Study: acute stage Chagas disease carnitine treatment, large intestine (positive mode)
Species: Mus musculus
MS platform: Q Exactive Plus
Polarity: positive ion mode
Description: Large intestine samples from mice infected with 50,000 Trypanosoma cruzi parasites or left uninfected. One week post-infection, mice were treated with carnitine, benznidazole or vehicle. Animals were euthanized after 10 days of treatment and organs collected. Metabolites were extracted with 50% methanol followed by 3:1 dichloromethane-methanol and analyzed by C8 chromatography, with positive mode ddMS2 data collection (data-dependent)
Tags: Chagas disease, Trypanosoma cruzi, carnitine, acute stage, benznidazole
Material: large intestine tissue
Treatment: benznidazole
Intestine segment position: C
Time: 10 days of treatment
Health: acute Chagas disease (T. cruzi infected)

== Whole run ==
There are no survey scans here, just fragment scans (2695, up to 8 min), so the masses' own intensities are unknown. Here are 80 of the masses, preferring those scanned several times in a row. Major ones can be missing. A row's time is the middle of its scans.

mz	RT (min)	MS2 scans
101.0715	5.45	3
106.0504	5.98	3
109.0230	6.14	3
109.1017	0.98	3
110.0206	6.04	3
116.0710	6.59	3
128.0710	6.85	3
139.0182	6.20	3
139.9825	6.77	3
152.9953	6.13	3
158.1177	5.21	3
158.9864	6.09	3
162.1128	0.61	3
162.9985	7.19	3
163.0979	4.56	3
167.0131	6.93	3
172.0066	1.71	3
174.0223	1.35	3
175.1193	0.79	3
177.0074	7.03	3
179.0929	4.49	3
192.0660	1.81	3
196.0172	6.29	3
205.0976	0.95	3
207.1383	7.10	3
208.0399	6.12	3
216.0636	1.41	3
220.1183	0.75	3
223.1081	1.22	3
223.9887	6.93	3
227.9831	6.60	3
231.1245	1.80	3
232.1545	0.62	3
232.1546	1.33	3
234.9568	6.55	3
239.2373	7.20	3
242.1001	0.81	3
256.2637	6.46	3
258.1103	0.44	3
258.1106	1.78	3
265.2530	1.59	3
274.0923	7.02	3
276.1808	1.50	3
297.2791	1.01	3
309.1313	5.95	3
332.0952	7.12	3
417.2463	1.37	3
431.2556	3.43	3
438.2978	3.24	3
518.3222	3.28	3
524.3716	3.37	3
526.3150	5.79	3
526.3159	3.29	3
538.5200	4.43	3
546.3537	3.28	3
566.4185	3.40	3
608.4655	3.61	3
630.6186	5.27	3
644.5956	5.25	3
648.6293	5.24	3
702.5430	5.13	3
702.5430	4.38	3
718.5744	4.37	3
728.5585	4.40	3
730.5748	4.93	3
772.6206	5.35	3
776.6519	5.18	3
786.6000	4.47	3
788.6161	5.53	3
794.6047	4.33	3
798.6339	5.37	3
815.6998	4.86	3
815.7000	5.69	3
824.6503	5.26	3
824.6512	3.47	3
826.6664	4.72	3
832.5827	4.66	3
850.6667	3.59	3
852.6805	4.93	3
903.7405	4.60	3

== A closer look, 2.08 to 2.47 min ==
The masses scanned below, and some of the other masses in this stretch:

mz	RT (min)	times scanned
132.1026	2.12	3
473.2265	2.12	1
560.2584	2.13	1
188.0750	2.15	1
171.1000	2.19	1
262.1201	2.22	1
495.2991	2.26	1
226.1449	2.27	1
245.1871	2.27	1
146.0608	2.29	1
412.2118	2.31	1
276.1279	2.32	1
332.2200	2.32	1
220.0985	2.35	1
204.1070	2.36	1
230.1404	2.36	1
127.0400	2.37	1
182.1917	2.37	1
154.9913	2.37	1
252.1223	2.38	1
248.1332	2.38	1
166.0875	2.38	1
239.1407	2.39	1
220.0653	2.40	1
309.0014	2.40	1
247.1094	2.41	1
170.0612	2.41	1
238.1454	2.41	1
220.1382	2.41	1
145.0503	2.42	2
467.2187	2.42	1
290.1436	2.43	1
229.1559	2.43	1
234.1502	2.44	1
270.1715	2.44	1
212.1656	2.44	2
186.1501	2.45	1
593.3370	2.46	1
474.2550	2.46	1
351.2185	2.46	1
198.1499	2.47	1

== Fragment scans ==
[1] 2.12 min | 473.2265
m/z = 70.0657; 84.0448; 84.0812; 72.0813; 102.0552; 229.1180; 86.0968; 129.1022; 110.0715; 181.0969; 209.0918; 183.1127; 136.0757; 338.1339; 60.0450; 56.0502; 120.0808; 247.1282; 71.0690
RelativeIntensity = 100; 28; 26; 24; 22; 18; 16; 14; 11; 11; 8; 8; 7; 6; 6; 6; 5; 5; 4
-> Low-mass fragments fit 102.0552 C4H8NO2+, 84.0812 C5H10N+, 84.0448 C4H6NO+, 72.0813 C4H10N+, 70.0657 C4H8N+. Often a marker: 84.0812 (lysine or pipecolate immonium), 84.0448 (glutamate or glutamine fragment), 70.0657 (proline immonium); isomers are possible.

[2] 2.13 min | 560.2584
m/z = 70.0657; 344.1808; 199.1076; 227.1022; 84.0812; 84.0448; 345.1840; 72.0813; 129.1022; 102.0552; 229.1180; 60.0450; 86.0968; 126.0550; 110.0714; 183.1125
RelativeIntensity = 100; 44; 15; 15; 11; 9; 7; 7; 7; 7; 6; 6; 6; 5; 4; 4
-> Low-mass fragments fit 102.0552 C4H8NO2+, 84.0812 C5H10N+, 84.0448 C4H6NO+, 72.0813 C4H10N+, 70.0657 C4H8N+. Often a marker: 70.0657 (proline immonium); isomers are possible.

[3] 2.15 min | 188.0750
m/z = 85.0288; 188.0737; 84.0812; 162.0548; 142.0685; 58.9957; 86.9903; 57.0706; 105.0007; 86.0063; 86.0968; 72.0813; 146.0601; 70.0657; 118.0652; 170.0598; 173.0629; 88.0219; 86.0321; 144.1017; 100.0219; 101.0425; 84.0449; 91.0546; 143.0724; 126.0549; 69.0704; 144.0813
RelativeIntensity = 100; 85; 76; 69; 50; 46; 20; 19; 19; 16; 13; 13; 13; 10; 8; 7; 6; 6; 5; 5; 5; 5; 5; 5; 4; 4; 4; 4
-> Assigned ions: 142.0685 C7H12NS+, 85.0288 C4H5O2+, 84.0812 C5H10N+, 58.9957 C2H3S+. Ion C8H14NO2S+, likely [M+H]+ of C8H13NO2S; structure open. Class: Carboxylic acids and derivatives.

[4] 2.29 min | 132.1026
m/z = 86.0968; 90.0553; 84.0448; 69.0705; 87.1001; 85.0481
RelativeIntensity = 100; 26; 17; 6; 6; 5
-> Tentatively Leucine, CC(C)CC(N)C(=O)O or a related isomer (C6H13NO2, [M+H]+). Class: Carboxylic acids and derivatives.

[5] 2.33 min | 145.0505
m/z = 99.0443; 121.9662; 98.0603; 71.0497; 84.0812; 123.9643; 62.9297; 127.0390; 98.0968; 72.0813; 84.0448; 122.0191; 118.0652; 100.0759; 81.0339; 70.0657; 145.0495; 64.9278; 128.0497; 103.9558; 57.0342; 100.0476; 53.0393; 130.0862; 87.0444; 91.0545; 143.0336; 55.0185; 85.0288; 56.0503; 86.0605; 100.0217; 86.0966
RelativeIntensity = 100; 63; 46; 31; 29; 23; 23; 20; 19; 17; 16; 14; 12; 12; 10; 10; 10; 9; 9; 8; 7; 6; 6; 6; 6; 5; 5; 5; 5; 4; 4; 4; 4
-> Neutral losses: H2O to 127.0390, CH2O2 to 99.0443, CH2O2 + H2O to 81.0339, C2H2O3 to 71.0497. Low-mass fragments fit 128.0497 C9H6N+, 99.0443 C5H7O2+, 84.0448 C4H6NO+, 81.0339 C5H5O+, 71.0497 C4H7O+. Often a marker: 84.0448 (glutamate or glutamine fragment); isomers are possible.

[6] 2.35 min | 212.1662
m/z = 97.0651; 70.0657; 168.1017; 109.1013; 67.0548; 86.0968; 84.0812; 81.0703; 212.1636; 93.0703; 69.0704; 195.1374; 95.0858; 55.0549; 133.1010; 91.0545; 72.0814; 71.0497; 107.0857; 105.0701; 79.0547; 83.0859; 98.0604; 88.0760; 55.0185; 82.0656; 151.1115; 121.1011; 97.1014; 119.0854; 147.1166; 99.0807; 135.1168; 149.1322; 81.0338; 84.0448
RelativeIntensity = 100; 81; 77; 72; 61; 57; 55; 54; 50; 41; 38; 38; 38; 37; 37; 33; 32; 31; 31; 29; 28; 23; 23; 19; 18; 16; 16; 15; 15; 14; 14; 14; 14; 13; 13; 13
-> Low-mass fragments fit 109.1013 C8H13+, 97.0651 C6H9O+, 86.0968 C5H12N+, 70.0657 C4H8N+, 67.0548 C5H7+. Often a marker: 86.0968 (leucine or isoleucine immonium), 70.0657 (proline immonium); isomers are possible.

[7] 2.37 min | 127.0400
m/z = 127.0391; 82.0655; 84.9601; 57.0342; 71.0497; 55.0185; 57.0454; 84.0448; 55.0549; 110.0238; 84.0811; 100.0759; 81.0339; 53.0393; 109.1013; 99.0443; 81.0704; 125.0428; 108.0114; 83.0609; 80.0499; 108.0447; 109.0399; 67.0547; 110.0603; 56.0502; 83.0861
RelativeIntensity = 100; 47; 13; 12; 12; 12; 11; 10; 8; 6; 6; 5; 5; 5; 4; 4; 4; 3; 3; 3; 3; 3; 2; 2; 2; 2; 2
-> Neutral losses: CH2O2 to 81.0339. Low-mass fragments fit 71.0497 C4H7O+, 57.0454 C2H5N2+, 57.0342 C3H5O+, 55.0549 C4H7+, 55.0185 C3H3O+.

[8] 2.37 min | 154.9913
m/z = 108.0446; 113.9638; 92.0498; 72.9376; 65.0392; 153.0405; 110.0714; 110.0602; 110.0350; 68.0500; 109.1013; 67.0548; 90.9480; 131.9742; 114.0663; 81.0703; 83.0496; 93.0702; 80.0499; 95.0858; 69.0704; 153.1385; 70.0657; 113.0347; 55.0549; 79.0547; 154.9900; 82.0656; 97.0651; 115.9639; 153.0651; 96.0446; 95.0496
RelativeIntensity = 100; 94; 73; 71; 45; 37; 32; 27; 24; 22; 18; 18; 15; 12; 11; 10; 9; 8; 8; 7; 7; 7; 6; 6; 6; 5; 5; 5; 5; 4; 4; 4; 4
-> Reads as iron adduct ion (FeC4H7N2O+). This scan alone may not settle the call.

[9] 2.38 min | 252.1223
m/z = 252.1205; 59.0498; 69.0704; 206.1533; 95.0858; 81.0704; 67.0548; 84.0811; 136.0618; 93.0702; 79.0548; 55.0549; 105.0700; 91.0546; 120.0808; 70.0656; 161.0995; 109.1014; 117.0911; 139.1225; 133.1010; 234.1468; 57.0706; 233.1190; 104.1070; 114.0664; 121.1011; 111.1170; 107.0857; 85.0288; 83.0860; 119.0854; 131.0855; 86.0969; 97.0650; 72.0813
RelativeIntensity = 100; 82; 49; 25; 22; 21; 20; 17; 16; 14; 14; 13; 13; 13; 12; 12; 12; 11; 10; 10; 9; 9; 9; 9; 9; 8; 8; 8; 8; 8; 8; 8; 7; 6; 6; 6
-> Tentative composition C11H19NNaO4+. This ion alone may not settle the call.

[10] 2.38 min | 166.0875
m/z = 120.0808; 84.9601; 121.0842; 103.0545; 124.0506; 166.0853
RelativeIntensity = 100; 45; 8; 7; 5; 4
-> Fragments: 120.0808 C8H10N+, 103.0545 C8H7+. [M+H]+ of C9H11NO2; best candidate, uncertain: Phenylalanine, NC(Cc1ccccc1)C(=O)O.
Structure candidates for C9H11NO2 [M+H]+, most likely first: Phenylalanine, NC(Cc1ccccc1)C(=O)O: 56% | not listed: 44%

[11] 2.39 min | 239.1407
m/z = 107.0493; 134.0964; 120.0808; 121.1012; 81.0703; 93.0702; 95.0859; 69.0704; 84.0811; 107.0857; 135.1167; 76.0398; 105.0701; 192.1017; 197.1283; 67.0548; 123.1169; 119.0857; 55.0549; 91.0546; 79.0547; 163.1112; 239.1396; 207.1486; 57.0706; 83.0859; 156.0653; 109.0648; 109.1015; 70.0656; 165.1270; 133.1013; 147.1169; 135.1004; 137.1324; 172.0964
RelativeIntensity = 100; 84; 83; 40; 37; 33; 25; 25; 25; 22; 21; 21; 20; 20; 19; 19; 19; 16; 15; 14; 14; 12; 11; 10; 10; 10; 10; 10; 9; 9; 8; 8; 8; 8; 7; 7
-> Low-mass fragments fit 134.0964 C9H12N+, 121.1012 C9H13+, 120.0808 C8H10N+, 107.0493 C7H7O+, 81.0703 C6H9+. Often a marker: 120.0808 (phenylalanine immonium); isomers are possible.

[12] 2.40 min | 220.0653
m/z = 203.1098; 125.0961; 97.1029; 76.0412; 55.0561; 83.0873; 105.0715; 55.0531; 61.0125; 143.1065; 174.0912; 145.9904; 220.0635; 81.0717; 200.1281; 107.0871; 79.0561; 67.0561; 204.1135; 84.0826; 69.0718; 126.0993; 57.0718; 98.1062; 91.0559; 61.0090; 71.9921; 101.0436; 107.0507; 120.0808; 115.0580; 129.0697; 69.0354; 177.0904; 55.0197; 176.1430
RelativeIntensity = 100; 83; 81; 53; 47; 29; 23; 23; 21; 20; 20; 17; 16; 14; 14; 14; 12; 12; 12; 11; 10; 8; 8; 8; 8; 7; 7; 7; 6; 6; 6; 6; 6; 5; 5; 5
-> Low-mass fragments fit 129.0697 C10H9+.

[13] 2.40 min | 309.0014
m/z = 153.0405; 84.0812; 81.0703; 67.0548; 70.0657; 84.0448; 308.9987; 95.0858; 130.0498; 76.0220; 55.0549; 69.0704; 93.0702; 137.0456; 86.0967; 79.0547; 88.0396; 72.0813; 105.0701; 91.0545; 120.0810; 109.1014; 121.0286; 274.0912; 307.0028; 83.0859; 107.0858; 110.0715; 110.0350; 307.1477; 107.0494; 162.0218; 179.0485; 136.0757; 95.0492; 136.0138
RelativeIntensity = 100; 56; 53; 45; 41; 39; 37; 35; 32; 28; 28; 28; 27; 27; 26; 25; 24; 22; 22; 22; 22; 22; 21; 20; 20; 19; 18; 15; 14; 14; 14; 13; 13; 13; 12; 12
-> Low-mass fragments fit 84.0812 C5H10N+, 84.0448 C4H6NO+, 81.0703 C6H9+, 70.0657 C4H8N+, 67.0548 C5H7+. Often a marker: 84.0812 (lysine or pipecolate immonium), 84.0448 (glutamate or glutamine fragment), 70.0657 (proline immonium); isomers are possible.

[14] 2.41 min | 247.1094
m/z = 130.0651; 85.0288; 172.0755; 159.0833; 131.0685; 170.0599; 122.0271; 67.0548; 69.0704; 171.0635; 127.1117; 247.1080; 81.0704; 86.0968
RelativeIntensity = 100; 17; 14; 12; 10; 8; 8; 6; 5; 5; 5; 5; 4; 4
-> Ion C13H15N2O3+, likely [M+H]+ of C13H14N2O3; structure open.

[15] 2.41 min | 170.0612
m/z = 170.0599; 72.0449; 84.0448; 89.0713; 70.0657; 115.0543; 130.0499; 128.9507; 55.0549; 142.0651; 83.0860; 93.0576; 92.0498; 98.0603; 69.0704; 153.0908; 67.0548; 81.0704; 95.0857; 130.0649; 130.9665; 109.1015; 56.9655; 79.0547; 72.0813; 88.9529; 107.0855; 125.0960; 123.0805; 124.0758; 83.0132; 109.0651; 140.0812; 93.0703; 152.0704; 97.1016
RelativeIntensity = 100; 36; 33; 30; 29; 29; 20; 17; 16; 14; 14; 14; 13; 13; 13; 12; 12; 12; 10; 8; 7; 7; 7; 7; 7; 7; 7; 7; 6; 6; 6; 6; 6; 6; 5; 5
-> Low-mass fragments fit 142.0651 C10H8N+, 115.0543 C9H7+, 95.0857 C7H11+, 92.0498 C6H6N+, 89.0713 C3H9N2O+.

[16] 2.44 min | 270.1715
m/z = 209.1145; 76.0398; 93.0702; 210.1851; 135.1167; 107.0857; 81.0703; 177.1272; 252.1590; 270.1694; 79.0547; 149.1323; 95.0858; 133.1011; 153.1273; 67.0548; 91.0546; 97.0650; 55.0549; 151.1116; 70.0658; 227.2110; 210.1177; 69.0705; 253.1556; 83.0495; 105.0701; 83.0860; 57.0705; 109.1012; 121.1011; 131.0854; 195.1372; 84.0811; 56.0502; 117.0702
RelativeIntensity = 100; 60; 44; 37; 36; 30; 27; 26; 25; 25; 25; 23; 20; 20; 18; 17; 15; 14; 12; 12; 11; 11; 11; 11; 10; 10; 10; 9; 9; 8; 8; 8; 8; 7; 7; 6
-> Composition C14H24NO4+; not identified further. Class: Carboxylic acids and derivatives.
Structure candidates for C14H23NO4 [M+H]+, most likely first: CCCCCC1C(=O)CCC1CC(=O)NCC(=O)O (in silico): 12% | not listed: 88%

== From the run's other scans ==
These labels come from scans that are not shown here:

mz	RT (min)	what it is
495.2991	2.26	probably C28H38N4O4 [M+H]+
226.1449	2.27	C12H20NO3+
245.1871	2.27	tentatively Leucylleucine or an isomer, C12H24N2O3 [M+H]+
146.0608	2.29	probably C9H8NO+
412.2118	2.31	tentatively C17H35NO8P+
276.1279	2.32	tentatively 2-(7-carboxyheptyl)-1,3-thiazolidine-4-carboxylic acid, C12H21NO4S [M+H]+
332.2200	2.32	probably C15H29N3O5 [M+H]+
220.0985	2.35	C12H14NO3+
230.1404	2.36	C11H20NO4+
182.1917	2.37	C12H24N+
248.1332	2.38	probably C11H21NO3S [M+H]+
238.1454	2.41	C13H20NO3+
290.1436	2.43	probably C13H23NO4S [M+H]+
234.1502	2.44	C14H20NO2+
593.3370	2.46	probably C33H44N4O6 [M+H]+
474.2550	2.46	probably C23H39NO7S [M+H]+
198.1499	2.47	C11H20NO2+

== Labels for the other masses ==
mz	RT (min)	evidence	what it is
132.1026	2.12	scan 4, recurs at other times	tentatively Leucine or an isomer, C6H13NO2 [M+H]+ (perhaps background, or a peak's tail)
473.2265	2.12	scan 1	not assigned
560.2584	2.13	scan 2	not assigned
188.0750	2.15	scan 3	probably C8H13NO2S [M+H]+
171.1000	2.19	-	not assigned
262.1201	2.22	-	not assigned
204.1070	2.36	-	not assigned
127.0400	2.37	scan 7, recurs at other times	not assigned (perhaps background, or a peak's tail)
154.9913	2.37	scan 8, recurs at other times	probably an iron adduct ion (perhaps background, or a peak's tail)
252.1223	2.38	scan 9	tentatively C11H19NNaO4+
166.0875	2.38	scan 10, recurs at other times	tentatively Phenylalanine, C9H11NO2 [M+H]+ (perhaps background, or a peak's tail)
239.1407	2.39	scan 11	not assigned
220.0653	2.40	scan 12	not assigned
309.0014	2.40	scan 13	not assigned
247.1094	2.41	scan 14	probably C13H14N2O3 [M+H]+
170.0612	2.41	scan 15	not assigned
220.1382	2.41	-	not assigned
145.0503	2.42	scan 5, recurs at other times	not assigned (perhaps background, or a peak's tail)
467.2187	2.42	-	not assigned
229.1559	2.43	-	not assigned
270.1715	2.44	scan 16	C14H24NO4+
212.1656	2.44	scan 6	not assigned
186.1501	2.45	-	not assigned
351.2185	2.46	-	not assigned